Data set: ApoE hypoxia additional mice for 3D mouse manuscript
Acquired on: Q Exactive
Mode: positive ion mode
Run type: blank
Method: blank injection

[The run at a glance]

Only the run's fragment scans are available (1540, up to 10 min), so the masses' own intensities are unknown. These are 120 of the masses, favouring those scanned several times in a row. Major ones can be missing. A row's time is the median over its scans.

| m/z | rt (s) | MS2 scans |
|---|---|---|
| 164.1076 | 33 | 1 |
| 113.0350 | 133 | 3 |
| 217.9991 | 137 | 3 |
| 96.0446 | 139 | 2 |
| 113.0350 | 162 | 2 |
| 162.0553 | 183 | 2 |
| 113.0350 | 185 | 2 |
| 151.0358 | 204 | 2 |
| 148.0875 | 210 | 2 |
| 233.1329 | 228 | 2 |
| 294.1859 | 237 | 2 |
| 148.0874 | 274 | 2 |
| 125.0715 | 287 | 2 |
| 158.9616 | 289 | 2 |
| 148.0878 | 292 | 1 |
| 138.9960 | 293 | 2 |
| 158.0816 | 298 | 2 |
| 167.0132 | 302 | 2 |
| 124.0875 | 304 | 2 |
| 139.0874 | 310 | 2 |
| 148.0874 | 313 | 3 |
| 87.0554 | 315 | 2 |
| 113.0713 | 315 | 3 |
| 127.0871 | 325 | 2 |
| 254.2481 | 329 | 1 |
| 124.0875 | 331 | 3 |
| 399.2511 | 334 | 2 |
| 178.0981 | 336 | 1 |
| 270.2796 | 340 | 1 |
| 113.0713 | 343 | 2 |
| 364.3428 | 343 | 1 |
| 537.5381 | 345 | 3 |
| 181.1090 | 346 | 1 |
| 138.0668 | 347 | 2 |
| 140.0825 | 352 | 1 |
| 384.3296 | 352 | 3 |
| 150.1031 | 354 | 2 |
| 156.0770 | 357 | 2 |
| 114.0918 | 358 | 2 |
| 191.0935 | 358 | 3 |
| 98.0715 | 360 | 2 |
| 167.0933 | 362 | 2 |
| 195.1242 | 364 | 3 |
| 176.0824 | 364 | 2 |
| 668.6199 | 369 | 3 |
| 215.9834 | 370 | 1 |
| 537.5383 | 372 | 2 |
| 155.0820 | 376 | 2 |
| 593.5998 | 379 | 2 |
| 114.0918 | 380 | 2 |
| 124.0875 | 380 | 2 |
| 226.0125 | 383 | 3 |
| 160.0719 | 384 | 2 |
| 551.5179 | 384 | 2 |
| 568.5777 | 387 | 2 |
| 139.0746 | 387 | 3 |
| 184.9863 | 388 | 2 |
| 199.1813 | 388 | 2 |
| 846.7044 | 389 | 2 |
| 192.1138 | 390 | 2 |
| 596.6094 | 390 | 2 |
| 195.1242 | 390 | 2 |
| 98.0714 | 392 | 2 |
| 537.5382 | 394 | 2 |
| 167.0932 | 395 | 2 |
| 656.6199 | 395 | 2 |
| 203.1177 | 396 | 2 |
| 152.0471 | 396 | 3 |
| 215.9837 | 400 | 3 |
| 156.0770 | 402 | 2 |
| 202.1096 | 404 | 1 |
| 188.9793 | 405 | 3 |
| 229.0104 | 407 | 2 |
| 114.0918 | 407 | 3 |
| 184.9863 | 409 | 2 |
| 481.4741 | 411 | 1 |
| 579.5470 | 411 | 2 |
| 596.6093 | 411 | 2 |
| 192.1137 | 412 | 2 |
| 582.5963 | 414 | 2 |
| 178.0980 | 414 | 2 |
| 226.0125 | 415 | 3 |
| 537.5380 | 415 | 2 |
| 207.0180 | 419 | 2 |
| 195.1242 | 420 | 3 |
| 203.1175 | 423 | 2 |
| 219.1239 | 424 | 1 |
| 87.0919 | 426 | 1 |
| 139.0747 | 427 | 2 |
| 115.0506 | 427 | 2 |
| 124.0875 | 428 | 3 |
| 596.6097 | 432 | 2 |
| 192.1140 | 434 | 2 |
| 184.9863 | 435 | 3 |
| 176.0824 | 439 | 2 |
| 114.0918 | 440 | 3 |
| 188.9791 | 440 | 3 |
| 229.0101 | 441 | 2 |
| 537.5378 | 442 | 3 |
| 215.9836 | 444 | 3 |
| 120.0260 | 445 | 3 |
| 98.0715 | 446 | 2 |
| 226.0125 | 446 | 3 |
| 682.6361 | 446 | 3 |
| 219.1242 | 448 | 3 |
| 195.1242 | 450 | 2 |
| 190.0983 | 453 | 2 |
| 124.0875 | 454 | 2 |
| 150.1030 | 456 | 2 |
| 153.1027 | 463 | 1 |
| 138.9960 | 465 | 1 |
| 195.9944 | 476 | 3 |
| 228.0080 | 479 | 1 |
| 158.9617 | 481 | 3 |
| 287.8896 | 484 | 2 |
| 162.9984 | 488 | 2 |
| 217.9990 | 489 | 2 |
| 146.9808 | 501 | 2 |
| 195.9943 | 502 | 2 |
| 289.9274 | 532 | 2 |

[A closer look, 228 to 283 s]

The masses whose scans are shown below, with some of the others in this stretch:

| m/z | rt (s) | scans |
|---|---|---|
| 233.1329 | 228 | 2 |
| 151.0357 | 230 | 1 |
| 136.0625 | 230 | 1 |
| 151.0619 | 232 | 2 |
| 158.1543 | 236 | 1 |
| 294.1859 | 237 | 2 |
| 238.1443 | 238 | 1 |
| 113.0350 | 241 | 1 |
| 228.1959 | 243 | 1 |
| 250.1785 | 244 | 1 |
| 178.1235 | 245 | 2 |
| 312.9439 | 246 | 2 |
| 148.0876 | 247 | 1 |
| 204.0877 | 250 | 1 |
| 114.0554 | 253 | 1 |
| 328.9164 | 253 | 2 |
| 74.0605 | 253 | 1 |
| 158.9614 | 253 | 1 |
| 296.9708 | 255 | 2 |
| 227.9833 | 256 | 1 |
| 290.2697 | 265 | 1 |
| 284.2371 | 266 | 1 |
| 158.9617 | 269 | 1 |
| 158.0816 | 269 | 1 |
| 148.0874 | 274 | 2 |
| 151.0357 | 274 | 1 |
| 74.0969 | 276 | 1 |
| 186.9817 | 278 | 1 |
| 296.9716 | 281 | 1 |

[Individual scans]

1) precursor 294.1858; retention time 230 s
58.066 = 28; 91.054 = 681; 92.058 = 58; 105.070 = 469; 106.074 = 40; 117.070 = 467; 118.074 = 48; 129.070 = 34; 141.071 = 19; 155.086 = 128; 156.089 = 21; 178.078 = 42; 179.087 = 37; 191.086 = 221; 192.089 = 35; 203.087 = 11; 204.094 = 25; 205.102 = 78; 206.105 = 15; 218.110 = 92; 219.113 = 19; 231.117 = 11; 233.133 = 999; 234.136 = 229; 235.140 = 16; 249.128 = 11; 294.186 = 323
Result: The ion is C20H24NO+. Class: Dibenzocycloheptenes.
Assigned peaks: 294.186 precursor | 233.133 C18H17+ (loss of C2H7NO) | 205.102 C16H13+ (loss of C4H11NO) | 191.086 C15H11+ | 155.086 C12H11+ | 117.070 C9H9+ | 105.070 C8H9+ | 91.054 C7H7+

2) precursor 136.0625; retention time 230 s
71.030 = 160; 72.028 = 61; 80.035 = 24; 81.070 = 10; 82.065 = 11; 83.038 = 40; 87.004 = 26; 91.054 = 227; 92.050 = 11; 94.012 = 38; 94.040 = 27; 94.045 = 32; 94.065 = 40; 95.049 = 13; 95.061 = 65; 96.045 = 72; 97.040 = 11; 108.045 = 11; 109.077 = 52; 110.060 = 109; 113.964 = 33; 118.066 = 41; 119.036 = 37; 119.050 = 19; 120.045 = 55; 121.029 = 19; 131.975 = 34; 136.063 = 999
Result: Best ion formula, uncertain: C5H6N5+.

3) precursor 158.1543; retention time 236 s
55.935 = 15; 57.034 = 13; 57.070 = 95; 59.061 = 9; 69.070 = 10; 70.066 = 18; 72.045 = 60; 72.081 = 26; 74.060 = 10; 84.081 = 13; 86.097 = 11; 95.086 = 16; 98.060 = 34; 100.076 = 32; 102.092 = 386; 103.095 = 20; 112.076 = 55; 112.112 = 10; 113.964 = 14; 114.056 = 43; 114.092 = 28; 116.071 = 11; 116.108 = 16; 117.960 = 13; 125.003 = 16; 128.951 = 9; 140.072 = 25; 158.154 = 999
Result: Ion C9H20NO+, likely [M+H]+ of C9H19NO; structure open.
Ranked candidates for C9H19NO [M+H]+: N,N-dibutylformamide, CCCCN(C=O)CCCC, p=12% | N-(2-methylpropyl)pentanamide, CCCCC(=O)NCC(C)C, p=4% | something else, p=84%
Assigned peaks: 158.154 precursor | 116.108 C6H14NO+ (loss of C3H6) | 114.092 C6H12NO+ (loss of C3H8) | 102.092 C5H12NO+ (loss of C4H8) | 100.076 C5H10NO+ (loss of C4H10) | 95.086 C7H11+ | 72.081 C4H10N+ (loss of C5H10O) | 72.045 C3H6NO+ (loss of C6H14) | 70.066 C4H8N+ (loss of C5H12O) | 57.070 C4H9+

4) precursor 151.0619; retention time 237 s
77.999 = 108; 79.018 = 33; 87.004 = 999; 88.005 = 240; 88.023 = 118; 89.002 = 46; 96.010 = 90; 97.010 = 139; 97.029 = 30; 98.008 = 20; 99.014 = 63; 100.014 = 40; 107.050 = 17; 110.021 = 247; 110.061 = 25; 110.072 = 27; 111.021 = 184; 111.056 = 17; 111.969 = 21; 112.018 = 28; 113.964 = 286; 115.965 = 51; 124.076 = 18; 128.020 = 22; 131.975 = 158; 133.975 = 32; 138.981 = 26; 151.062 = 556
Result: Best ion formula, uncertain: C5H12NO2S+. The selected precursor is its M+1 isotope peak.

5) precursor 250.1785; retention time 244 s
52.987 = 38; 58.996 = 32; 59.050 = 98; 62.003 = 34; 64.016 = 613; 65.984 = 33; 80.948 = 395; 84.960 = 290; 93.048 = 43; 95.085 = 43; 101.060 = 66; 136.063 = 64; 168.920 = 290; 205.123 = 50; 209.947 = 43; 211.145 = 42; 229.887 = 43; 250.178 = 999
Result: The ion is C13H25NNaO2+. This ion alone may not settle the call.

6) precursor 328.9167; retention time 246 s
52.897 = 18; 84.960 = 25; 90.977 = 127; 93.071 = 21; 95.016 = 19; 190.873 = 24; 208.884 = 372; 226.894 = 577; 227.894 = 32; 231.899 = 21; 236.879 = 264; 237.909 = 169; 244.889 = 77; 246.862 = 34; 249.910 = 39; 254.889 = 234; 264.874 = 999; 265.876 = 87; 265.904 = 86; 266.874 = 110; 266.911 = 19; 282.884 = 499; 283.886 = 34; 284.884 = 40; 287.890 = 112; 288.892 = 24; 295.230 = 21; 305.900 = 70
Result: Likely inorganic or metal-containing ion.

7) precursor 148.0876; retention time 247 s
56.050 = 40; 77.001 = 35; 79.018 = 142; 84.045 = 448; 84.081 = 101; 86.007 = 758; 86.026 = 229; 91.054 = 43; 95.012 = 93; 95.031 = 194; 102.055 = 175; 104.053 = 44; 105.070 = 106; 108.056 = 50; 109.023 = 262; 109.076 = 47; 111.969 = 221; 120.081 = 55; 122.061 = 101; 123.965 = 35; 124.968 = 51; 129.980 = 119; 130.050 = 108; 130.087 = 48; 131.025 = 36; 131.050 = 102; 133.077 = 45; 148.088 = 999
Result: Best ion formula, uncertain: C8H10N3+. This spectrum alone may not be enough to confirm it. Some main peaks are unassigned, so the spectrum may be mixed.

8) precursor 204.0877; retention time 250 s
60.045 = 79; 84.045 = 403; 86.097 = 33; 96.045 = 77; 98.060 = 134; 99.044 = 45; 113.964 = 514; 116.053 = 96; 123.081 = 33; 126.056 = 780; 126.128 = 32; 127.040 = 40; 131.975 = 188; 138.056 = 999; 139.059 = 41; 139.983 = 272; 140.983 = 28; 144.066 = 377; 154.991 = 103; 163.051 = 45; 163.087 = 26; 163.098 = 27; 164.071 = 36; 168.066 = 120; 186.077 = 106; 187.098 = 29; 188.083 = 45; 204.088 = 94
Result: Tentatively N-acetylglucosamine, CC(=O)NC1C(O)OC(CO)C(O)C1O or a related isomer (C8H15NO6, [M+H-H2O]+). Class: Organooxygen compounds.
Ranked candidates for C8H15NO6 [M+H-H2O]+: N-acetylglucosamine, CC(=O)NC1C(O)OC(CO)C(O)C1O, p=49% | N-Acetyl-D-Mannosamine, CC(=O)NC(C=O)C(O)C(O)C(O)CO, p=5% | something else, p=46%
Assigned peaks: 204.088 precursor | 186.077 C8H12NO4+ (loss of H2O) | 168.066 C8H10NO3+ (loss of 2 H2O) | 144.066 C6H10NO3+ (loss of C2H4O2) | 138.056 C7H8NO2+ | 127.040 C6H7O3+ (loss of C2H7NO2) | 126.056 C6H8NO2+ (loss of C2H6O3) | 99.044 C5H7O2+ | 98.060 C5H8NO+ | 96.045 C5H6NO+ | 84.045 C4H6NO+ | 60.045 C2H6NO+

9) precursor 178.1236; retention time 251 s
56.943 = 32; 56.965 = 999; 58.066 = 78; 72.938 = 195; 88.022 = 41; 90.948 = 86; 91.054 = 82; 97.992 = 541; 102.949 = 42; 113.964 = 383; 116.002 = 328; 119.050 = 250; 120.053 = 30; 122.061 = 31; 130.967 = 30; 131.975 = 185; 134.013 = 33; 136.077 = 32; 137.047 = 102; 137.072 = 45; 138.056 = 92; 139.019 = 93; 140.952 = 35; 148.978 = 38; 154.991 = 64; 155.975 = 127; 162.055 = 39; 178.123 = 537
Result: Best ion formula, uncertain: C11H16NO+. This spectrum alone may not be enough to confirm it. Some main peaks are unassigned, so the spectrum may be mixed.

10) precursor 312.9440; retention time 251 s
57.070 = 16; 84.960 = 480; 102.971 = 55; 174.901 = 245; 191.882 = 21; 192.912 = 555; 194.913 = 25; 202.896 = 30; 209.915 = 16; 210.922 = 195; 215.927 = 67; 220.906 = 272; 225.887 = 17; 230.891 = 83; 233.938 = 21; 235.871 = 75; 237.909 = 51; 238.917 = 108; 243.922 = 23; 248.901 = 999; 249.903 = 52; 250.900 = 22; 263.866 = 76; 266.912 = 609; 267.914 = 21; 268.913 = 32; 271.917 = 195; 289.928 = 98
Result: Likely inorganic or metal-containing ion.

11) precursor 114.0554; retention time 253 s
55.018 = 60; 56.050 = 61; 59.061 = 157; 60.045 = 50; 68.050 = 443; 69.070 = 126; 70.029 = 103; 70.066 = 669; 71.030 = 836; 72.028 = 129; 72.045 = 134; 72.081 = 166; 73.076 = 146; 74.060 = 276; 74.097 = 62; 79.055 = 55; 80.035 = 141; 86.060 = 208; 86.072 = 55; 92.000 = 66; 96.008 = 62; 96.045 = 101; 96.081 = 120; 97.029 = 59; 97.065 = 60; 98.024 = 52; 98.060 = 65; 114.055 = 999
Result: The ion is C5H8NO2+. Possibly formed in the source.
Assigned peaks: 114.055 precursor | 98.024 C4H4NO2+ (loss of CH4) | 97.029 C5H5O2+ (loss of NH3) | 96.045 C5H6NO+ (loss of H2O) | 86.060 C4H8NO+ (loss of CO) | 72.045 C3H6NO+ (loss of C2H2O) | 70.066 C4H8N+ (loss of CO2) | 70.029 C3H4NO+ (loss of C2H4O) | 68.050 C4H6N+ (loss of CH2O2) | 60.045 C2H6NO+ (loss of C3H2O) | 56.050 C3H6N+ (loss of C2H2O2) | 55.018 C3H3O+ (loss of C2H5NO)

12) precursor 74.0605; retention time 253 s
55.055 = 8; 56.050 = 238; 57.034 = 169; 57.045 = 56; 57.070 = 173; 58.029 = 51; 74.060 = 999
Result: Ion C3H8NO+, likely [M+H]+ of C3H7NO; structure open.
Ranked candidates for C3H7NO [M+H]+: Aminoacetone, CC(=O)CN, p=23% | Acetone oxime, CC(C)=NO, p=6% | N-Methylacetamide, CNC(C)=O, p=3% | 3-Aminopropanal, NCCC=O, p=3% | something else, p=65%
Assigned peaks: 74.060 precursor | 58.029 C2H4NO+ (loss of CH4) | 57.034 C3H5O+ (loss of NH3) | 56.050 C3H6N+ (loss of H2O)

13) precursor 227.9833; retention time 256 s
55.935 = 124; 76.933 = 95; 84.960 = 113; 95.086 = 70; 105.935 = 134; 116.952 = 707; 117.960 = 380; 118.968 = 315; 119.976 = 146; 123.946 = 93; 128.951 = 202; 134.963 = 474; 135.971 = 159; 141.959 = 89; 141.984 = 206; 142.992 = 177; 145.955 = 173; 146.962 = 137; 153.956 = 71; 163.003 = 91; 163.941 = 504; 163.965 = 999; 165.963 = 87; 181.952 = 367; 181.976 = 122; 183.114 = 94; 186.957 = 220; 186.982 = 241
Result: Likely inorganic or metal-containing ion.

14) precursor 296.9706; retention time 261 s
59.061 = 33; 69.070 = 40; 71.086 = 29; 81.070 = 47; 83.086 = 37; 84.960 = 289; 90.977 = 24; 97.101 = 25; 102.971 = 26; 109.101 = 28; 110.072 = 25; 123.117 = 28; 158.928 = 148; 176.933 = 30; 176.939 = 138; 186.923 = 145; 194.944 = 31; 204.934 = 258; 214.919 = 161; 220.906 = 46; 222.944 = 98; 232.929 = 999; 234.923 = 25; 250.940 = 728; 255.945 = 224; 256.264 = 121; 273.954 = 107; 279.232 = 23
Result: Likely inorganic or metal-containing ion.

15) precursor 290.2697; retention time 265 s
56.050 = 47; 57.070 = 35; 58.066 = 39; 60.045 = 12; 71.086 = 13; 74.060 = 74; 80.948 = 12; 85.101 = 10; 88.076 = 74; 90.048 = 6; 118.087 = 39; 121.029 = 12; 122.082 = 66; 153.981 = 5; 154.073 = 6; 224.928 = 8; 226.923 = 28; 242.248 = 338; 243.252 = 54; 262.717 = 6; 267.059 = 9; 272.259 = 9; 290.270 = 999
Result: The ion is C16H36NO3+. Class: Organonitrogen compounds.
Assigned peaks: 290.270 precursor | 242.248 C15H32NO+ (loss of CH4O2) | 122.082 C4H12NO3+ | 118.087 C5H12NO2+ | 88.076 C4H10NO+ | 74.060 C3H8NO+ | 58.066 C3H8N+ | 57.070 C4H9+ | 56.050 C3H6N+

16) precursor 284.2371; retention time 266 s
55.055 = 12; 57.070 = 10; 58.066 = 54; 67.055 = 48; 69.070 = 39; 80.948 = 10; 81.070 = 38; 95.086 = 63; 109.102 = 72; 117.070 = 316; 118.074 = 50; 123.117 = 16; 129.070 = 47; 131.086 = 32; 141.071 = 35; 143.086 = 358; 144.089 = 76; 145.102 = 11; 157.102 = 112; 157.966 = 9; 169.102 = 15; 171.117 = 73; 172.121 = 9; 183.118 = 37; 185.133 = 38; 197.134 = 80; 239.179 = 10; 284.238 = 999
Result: Ion C20H30N+, likely [M+H]+ of C20H29N; structure open.
Ranked candidates for C20H29N [M+H]+: CN(C)CCC=C1c2ccccc2CCC2CCCCC12, p=28% | something else, p=72%
Assigned peaks: 284.238 precursor | 197.134 C15H17+ (loss of C5H13N) | 185.133 C14H17+ (loss of C6H13N) | 183.118 C14H15+ | 171.117 C13H15+ | 169.102 C13H13+ | 157.102 C12H13+ | 143.086 C11H11+ | 141.071 C11H9+ | 131.086 C10H11+ | 129.070 C10H9+ | 123.117 C9H15+ | 117.070 C9H9+ | 109.102 C8H13+ | 95.086 C7H11+ | 81.070 C6H9+ | 69.070 C5H9+ | 67.055 C5H7+ | 58.066 C3H8N+

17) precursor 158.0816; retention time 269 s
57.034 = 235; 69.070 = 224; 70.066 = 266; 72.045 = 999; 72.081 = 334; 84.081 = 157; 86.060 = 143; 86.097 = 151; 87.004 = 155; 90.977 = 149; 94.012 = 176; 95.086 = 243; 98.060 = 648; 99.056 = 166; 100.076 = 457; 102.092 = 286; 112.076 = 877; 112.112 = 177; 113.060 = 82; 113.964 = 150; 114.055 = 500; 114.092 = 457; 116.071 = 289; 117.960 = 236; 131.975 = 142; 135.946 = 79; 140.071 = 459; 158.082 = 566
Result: Ion C7H12NO3+, likely [M+H]+ of C7H11NO3; structure open.
Ranked candidates for C7H11NO3 [M+H]+: 2-[[(E)-pent-2-enoyl]amino]acetic acid, CCC=CC(=O)NCC(=O)O (in silico), p=12% | N,N-bis(2-oxopropyl)formamide, CC(=O)CN(C=O)CC(C)=O, p=7% | something else, p=81%
Assigned peaks: 158.082 precursor | 140.071 C7H10NO2+ (loss of H2O) | 116.071 C5H10NO2+ (loss of C2H2O) | 114.092 C6H12NO+ (loss of CO2) | 114.055 C5H8NO2+ (loss of C2H4O) | 113.060 C6H9O2+ (loss of CH3NO) | 112.076 C6H10NO+ (loss of CH2O2) | 102.092 C5H12NO+ (loss of C2O2) | 100.076 C5H10NO+ (loss of C2H2O2) | 98.060 C5H8NO+ (loss of C2H4O2) | 86.097 C5H12N+ (loss of C2O3) | 86.060 C4H8NO+ (loss of C3H4O2) | 84.081 C5H10N+ (loss of C2H2O3) | 72.081 C4H10N+ (loss of C3H2O3) | 72.045 C3H6NO+ (loss of C4H6O2) | 70.066 C4H8N+ (loss of C3H4O3) | 69.070 C5H9+ (loss of C2H3NO3) | 57.034 C3H5O+

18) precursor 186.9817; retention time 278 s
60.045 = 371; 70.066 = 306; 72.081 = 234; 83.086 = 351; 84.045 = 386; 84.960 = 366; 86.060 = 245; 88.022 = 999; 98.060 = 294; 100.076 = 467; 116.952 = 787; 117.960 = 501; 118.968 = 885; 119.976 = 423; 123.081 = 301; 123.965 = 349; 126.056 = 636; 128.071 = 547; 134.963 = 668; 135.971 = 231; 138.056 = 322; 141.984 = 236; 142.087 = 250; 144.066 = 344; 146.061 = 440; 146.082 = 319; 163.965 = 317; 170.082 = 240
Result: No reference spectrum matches. No formula scored well.

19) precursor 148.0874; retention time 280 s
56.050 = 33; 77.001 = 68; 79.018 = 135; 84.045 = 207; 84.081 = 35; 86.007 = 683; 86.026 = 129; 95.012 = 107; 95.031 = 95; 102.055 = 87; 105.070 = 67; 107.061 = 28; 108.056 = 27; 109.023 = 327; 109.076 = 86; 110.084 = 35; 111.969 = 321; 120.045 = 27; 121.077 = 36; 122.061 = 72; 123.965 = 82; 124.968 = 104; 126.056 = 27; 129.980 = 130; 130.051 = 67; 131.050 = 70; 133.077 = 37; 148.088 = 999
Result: Best ion formula, uncertain: C8H10N3+. This spectrum alone may not be enough to confirm it. Some main peaks are unassigned, so the spectrum may be mixed.

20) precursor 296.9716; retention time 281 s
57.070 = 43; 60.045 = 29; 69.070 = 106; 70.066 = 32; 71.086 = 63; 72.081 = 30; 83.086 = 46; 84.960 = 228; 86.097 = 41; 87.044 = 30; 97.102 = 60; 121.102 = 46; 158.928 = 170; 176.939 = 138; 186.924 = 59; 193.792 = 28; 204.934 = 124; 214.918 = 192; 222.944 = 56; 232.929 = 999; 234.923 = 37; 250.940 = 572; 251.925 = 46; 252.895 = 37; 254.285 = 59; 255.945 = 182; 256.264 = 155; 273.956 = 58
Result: Likely inorganic or metal-containing ion.

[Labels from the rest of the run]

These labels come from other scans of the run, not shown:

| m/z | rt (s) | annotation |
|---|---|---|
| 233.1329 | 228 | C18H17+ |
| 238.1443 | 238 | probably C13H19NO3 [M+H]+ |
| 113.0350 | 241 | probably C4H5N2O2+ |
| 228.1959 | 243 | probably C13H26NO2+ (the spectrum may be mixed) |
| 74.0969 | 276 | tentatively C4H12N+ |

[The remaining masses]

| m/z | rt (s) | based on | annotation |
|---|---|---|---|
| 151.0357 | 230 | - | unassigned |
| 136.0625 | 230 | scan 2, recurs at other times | tentatively C5H6N5+ (perhaps background, or a peak's tail) |
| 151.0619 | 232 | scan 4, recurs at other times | perhaps an isotope peak of C5H12NO2S+ (perhaps background, or a peak's tail) |
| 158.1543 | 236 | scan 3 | probably C9H19NO [M+H]+ |
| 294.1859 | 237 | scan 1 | C20H24NO+ |
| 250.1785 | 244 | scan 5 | probably C13H25NNaO2+ |
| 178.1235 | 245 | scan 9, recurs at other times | tentatively C11H16NO+ (the spectrum may be mixed) (perhaps background, or a peak's tail) |
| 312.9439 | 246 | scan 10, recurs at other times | probably an inorganic or metal-containing ion (perhaps background, or a peak's tail) |
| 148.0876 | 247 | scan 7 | tentatively C8H10N3+ (the spectrum may be mixed) |
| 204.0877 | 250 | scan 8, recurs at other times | tentatively N-acetylglucosamine or an isomer, C8H15NO6 [M+H-H2O]+ (perhaps background, or a peak's tail) |
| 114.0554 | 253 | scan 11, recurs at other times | probably C5H8NO2+ (perhaps background, or a peak's tail) |
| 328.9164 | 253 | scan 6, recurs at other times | probably an inorganic or metal-containing ion (perhaps background, or a peak's tail) |
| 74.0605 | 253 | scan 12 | probably C3H7NO [M+H]+ |
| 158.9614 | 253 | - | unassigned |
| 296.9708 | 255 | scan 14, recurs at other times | probably an inorganic or metal-containing ion (perhaps background, or a peak's tail) |
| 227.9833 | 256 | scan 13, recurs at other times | probably an inorganic or metal-containing ion (perhaps background, or a peak's tail) |
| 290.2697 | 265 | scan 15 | C16H36NO3+ |
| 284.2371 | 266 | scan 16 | probably C20H29N [M+H]+ |
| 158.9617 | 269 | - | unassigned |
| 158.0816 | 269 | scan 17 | probably C7H11NO3 [M+H]+ |
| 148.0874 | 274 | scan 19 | tentatively C8H10N3+ (the spectrum may be mixed) |
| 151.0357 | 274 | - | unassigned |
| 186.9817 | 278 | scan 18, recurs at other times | unassigned (perhaps background, or a peak's tail) |
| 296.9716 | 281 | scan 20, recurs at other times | probably an inorganic or metal-containing ion (perhaps background, or a peak's tail) |